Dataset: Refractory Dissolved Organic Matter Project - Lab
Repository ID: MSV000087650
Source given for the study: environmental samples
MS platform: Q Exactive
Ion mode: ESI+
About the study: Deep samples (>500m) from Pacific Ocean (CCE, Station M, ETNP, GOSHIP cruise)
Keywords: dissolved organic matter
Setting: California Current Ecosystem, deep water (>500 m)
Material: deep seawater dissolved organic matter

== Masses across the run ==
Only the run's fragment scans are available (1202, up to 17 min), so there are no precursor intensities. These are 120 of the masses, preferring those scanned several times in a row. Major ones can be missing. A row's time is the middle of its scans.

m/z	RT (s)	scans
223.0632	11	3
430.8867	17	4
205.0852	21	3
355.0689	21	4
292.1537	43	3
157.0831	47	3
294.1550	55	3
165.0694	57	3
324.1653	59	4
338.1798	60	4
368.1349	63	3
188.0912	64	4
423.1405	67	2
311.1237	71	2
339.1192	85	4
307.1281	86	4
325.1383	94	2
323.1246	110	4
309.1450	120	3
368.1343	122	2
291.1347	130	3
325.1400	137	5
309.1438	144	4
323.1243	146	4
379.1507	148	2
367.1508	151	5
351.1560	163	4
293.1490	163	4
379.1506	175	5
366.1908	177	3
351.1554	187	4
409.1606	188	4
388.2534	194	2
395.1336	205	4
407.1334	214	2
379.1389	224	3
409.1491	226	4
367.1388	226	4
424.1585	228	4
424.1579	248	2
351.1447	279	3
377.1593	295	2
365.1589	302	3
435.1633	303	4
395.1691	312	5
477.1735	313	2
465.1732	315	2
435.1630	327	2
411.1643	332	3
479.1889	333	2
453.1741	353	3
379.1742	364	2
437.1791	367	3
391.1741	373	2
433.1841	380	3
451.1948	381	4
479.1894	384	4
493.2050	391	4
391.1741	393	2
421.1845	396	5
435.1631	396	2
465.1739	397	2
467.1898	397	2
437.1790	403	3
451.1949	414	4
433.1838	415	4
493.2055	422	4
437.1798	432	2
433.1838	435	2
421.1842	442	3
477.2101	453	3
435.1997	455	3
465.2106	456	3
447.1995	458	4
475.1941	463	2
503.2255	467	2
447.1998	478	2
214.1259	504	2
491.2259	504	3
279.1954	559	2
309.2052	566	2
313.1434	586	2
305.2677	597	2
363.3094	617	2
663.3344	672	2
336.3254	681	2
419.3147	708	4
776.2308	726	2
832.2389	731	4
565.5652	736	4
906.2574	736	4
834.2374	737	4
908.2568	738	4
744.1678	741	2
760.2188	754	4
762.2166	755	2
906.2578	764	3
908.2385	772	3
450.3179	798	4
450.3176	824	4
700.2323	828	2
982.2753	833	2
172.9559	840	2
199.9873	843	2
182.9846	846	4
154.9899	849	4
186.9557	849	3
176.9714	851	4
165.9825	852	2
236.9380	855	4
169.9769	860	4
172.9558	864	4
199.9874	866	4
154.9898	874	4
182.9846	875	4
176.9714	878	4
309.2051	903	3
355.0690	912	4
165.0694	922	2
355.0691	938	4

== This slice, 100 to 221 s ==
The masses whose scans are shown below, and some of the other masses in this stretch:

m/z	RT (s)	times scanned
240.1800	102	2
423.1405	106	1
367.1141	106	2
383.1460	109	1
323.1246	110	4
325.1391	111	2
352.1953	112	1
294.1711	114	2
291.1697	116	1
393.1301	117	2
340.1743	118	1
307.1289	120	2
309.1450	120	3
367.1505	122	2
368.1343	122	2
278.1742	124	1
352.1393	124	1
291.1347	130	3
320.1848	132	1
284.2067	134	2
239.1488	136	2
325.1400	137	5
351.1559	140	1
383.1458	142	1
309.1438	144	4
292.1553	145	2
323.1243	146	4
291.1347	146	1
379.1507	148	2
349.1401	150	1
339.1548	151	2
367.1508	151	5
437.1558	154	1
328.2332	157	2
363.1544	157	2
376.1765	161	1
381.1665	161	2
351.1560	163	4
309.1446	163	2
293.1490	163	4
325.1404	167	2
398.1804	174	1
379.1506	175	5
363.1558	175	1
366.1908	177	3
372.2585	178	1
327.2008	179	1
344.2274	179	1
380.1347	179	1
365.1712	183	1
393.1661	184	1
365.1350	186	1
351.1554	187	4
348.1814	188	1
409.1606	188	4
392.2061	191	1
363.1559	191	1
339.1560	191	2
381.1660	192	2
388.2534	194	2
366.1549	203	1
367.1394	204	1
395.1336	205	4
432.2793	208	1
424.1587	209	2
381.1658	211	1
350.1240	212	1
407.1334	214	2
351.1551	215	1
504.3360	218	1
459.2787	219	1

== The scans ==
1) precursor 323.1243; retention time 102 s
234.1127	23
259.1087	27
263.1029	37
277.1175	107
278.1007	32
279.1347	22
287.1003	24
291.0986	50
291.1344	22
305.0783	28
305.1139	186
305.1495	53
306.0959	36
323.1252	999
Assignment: Mass differences fit H2O to 305.1139, CH4O to 291.0986, CH2O2 to 277.1175, C2H4O2 to 263.1029. Formula: undetermined. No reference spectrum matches.

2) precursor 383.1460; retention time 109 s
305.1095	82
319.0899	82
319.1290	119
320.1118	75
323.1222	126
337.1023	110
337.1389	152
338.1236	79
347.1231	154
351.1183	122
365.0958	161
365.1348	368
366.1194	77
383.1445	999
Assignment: Mass differences fit H2O to 365.1348, CH4O to 351.1183, 2 H2O to 347.1231, CH2O2 to 337.1389. Formula: undetermined. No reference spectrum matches.

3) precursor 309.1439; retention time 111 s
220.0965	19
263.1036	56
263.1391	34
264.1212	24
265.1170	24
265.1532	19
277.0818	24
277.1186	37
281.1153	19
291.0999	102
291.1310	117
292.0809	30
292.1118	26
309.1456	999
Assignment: Mass differences fit CO2 to 265.1532, CH3NO to 264.1212, CH2O2 to 263.1391. Formula: undetermined. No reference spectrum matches.

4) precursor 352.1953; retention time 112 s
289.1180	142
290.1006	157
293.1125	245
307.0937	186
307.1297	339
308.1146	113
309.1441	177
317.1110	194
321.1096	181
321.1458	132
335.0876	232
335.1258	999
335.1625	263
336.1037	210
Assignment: The ion is C15H30NO8+. A better scan would help confirm this. Much of the strong signal is not assigned to this ion.

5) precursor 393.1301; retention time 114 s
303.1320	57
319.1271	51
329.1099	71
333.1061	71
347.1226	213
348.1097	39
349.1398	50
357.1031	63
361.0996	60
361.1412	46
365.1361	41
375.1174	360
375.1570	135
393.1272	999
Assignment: Mass differences fit CO2 to 349.1398. Formula: undetermined. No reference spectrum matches.

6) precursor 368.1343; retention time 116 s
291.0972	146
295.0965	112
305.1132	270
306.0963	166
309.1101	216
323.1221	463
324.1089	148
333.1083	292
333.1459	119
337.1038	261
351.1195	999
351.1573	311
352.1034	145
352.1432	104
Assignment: Likely metal adduct ion.

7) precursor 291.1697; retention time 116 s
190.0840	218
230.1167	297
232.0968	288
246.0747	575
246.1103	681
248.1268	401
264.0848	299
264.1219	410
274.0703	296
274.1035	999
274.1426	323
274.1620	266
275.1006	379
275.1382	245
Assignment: Best ion formula, uncertain: C16H23N2O3+. Much of the strong signal is not assigned to this ion.

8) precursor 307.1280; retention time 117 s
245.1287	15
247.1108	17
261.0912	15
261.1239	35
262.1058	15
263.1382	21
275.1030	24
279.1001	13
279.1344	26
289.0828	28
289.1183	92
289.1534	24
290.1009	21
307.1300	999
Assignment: Mass differences fit NH3 to 290.1009, CO2 to 263.1382, CH3NO to 262.1058. Formula: undetermined. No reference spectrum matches.

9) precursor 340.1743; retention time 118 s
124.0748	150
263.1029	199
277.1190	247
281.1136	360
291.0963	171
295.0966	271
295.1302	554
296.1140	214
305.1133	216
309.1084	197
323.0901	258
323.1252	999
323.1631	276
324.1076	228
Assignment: Small ions: 124.0748 C7H10NO+. Formula: undetermined. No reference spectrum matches.

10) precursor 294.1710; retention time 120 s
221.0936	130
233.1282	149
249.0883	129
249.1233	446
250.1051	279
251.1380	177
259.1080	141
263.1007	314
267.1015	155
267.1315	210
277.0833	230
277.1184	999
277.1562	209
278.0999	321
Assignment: Likely metal adduct ion.

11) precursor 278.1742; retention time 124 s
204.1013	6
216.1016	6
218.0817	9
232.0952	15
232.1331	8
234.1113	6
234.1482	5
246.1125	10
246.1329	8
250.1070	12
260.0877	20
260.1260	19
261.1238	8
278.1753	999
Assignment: Best ion formula, uncertain: C16H24NO3+. A better scan would help confirm this.

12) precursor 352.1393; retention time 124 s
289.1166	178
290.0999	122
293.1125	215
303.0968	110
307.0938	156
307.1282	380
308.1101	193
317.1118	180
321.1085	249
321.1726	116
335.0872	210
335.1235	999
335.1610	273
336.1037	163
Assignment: Likely metal adduct ion.

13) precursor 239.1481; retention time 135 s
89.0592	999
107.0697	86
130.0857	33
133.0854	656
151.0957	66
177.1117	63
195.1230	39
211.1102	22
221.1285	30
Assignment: The ion is C10H23O6+. Likely class: Organooxygen compounds.
Peaks: 89.0592 C4H9O2+; 107.0697 C4H11O3+; 133.0854 C6H13O3+; 151.0957 C6H15O4+ (loss of C4H8O2); 177.1117 C8H17O4+ (loss of C2H6O2)

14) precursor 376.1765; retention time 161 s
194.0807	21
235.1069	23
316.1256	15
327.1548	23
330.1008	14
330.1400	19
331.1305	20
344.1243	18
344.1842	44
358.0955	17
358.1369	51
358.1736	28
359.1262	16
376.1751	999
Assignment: Formula: undetermined. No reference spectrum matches.

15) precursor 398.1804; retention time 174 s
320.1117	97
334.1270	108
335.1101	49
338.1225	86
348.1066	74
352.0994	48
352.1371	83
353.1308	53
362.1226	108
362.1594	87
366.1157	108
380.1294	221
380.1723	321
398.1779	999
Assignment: Mass differences fit 2 H2O to 362.1594, C2H6O to 352.1371. Formula: undetermined. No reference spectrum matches.

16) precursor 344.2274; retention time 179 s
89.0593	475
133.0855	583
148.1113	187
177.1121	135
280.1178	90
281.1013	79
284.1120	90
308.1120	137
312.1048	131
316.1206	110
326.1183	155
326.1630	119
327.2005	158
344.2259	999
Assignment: The ion is C14H34NO8+.
Peaks: 89.0593 C4H9O2+; 133.0855 C6H13O3+; 177.1121 C8H17O4+; 327.2005 C14H31O8+ (loss of NH3); 344.2259 C14H34NO8+ precursor

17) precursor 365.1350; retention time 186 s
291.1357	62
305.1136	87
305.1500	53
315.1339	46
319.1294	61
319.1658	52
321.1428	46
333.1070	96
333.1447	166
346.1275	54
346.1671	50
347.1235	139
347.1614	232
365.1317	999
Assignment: Best ion formula, uncertain: C20H22NaO5+.

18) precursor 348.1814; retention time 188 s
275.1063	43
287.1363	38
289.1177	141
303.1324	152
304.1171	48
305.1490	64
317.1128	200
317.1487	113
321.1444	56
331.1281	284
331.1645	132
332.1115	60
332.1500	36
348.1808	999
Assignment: Formula: undetermined. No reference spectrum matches.

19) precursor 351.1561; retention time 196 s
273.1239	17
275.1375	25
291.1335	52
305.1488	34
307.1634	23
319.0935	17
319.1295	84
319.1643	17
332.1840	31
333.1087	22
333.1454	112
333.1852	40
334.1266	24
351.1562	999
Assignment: Likely metal adduct ion.

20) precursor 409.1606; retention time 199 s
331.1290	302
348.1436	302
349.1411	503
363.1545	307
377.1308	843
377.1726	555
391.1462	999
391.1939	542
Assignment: The ion is C22H26NaO6+. A better scan would help confirm this.

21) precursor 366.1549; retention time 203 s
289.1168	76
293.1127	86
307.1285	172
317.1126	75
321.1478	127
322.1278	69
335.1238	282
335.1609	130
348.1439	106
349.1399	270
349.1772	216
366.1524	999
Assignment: Best ion formula, uncertain: C19H20N5O3+. A better scan would help confirm this.

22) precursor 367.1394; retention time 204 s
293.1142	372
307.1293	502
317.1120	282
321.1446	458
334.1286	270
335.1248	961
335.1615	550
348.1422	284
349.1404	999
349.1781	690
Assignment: Likely metal adduct ion.

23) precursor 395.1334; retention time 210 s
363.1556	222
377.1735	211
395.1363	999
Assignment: Best ion formula, uncertain: C19H23O9+. A better scan would help confirm this.

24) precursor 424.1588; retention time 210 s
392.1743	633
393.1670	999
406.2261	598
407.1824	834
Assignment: Best ion formula, uncertain: C20H26NO9+. This ion alone may not settle the call.

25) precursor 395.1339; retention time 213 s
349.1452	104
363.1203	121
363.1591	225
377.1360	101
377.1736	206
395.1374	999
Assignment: Best ion formula, uncertain: C19H23O9+. A better scan would help confirm this.

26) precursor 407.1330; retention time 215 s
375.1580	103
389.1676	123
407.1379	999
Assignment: Best ion formula, uncertain: C20H23O9+. A better scan would help confirm this.

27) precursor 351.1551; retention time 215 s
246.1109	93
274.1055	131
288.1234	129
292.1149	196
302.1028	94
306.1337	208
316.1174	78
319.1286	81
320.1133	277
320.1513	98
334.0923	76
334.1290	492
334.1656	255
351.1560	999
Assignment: Best ion formula, uncertain: C20H24NaO4+. A better scan would help confirm this.

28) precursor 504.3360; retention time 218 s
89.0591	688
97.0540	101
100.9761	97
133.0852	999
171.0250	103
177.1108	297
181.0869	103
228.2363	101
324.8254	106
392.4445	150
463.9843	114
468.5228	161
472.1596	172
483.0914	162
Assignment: C22H50NO11+; most likely C22H46O11 as [M+NH4]+. No structure assigned. Likely class: Organooxygen compounds. A better scan would help confirm this.
Peaks: 89.0591 C4H9O2+; 133.0852 C6H13O3+; 177.1108 C8H17O4+; 181.0869 C13H11N+•
Chance of each structure for C22H46O11 [M+NH4]+: CCOCCOCCOCCOCCOCCOCCOCCOCCOCCOCCO 7%; OCCOCCOCCOCCOCCCCOCCOCCOCCOCCOCCO 5%; other 88%

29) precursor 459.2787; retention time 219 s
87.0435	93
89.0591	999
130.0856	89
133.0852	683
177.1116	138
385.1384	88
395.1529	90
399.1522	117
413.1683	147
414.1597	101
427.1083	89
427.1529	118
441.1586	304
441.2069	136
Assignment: [M+H]+ of C20H42O11; probably decaethylene glycol, OCCOCCOCCOCCOCCOCCOCCOCCOCCOCCO or a near isomer. Likely class: Organooxygen compounds.
Peaks: 87.0435 C4H7O2+; 89.0591 C4H9O2+; 133.0852 C6H13O3+; 177.1116 C8H17O4+
Chance of each structure for C20H42O11 [M+H]+: decaethylene glycol, OCCOCCOCCOCCOCCOCCOCCOCCOCCOCCO 43%; other 57%

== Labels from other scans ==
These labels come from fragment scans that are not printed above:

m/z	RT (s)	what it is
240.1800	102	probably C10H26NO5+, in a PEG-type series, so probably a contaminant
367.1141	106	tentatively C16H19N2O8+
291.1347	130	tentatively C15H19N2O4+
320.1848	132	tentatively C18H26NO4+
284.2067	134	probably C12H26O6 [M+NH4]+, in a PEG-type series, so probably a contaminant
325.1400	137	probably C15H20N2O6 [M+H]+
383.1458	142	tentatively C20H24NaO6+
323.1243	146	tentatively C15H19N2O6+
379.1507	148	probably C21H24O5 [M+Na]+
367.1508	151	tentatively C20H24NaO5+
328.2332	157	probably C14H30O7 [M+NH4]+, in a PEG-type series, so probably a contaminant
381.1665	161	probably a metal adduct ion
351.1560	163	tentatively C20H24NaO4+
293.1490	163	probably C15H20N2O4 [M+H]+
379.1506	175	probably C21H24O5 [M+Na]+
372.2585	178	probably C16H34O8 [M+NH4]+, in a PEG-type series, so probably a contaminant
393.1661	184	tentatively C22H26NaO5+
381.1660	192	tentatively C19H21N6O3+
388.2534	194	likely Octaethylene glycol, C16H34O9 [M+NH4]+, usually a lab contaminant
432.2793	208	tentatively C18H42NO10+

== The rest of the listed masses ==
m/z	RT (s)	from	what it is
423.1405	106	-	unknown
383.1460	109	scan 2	unknown
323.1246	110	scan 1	unknown
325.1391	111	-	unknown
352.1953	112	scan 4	probably C15H30NO8+ (the spectrum may be mixed)
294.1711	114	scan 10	probably a metal adduct ion
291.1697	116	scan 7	tentatively C16H23N2O3+ (the spectrum may be mixed)
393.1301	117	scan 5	unknown
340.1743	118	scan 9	unknown
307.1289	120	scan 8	unknown
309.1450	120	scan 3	unknown
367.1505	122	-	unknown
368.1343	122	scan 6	probably a metal adduct ion
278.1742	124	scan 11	tentatively C16H24NO3+
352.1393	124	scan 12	probably a metal adduct ion
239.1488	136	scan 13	C10H23O6+
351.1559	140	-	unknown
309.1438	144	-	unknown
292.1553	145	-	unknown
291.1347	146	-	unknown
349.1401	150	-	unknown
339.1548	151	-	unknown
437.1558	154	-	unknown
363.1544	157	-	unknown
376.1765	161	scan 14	unknown
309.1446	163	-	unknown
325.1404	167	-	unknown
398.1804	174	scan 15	unknown
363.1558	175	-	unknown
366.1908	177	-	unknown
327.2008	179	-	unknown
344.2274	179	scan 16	C14H34NO8+
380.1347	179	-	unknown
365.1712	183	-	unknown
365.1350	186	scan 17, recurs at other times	tentatively C20H22NaO5+ (perhaps background, or a peak's tail)
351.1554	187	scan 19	probably a metal adduct ion
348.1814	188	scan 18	unknown
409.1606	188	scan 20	probably C22H26NaO6+
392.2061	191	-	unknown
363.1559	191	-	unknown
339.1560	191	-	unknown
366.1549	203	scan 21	tentatively C19H20N5O3+
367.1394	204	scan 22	probably a metal adduct ion
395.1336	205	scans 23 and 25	tentatively C19H23O9+
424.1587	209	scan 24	tentatively C20H26NO9+
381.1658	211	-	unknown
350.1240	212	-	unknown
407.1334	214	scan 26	tentatively C20H23O9+
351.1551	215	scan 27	tentatively C20H24NaO4+
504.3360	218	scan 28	probably C22H46O11 [M+NH4]+, in a PEG-type series, so probably a contaminant
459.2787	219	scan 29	likely decaethylene glycol or an isomer, C20H42O11 [M+H]+, usually a lab contaminant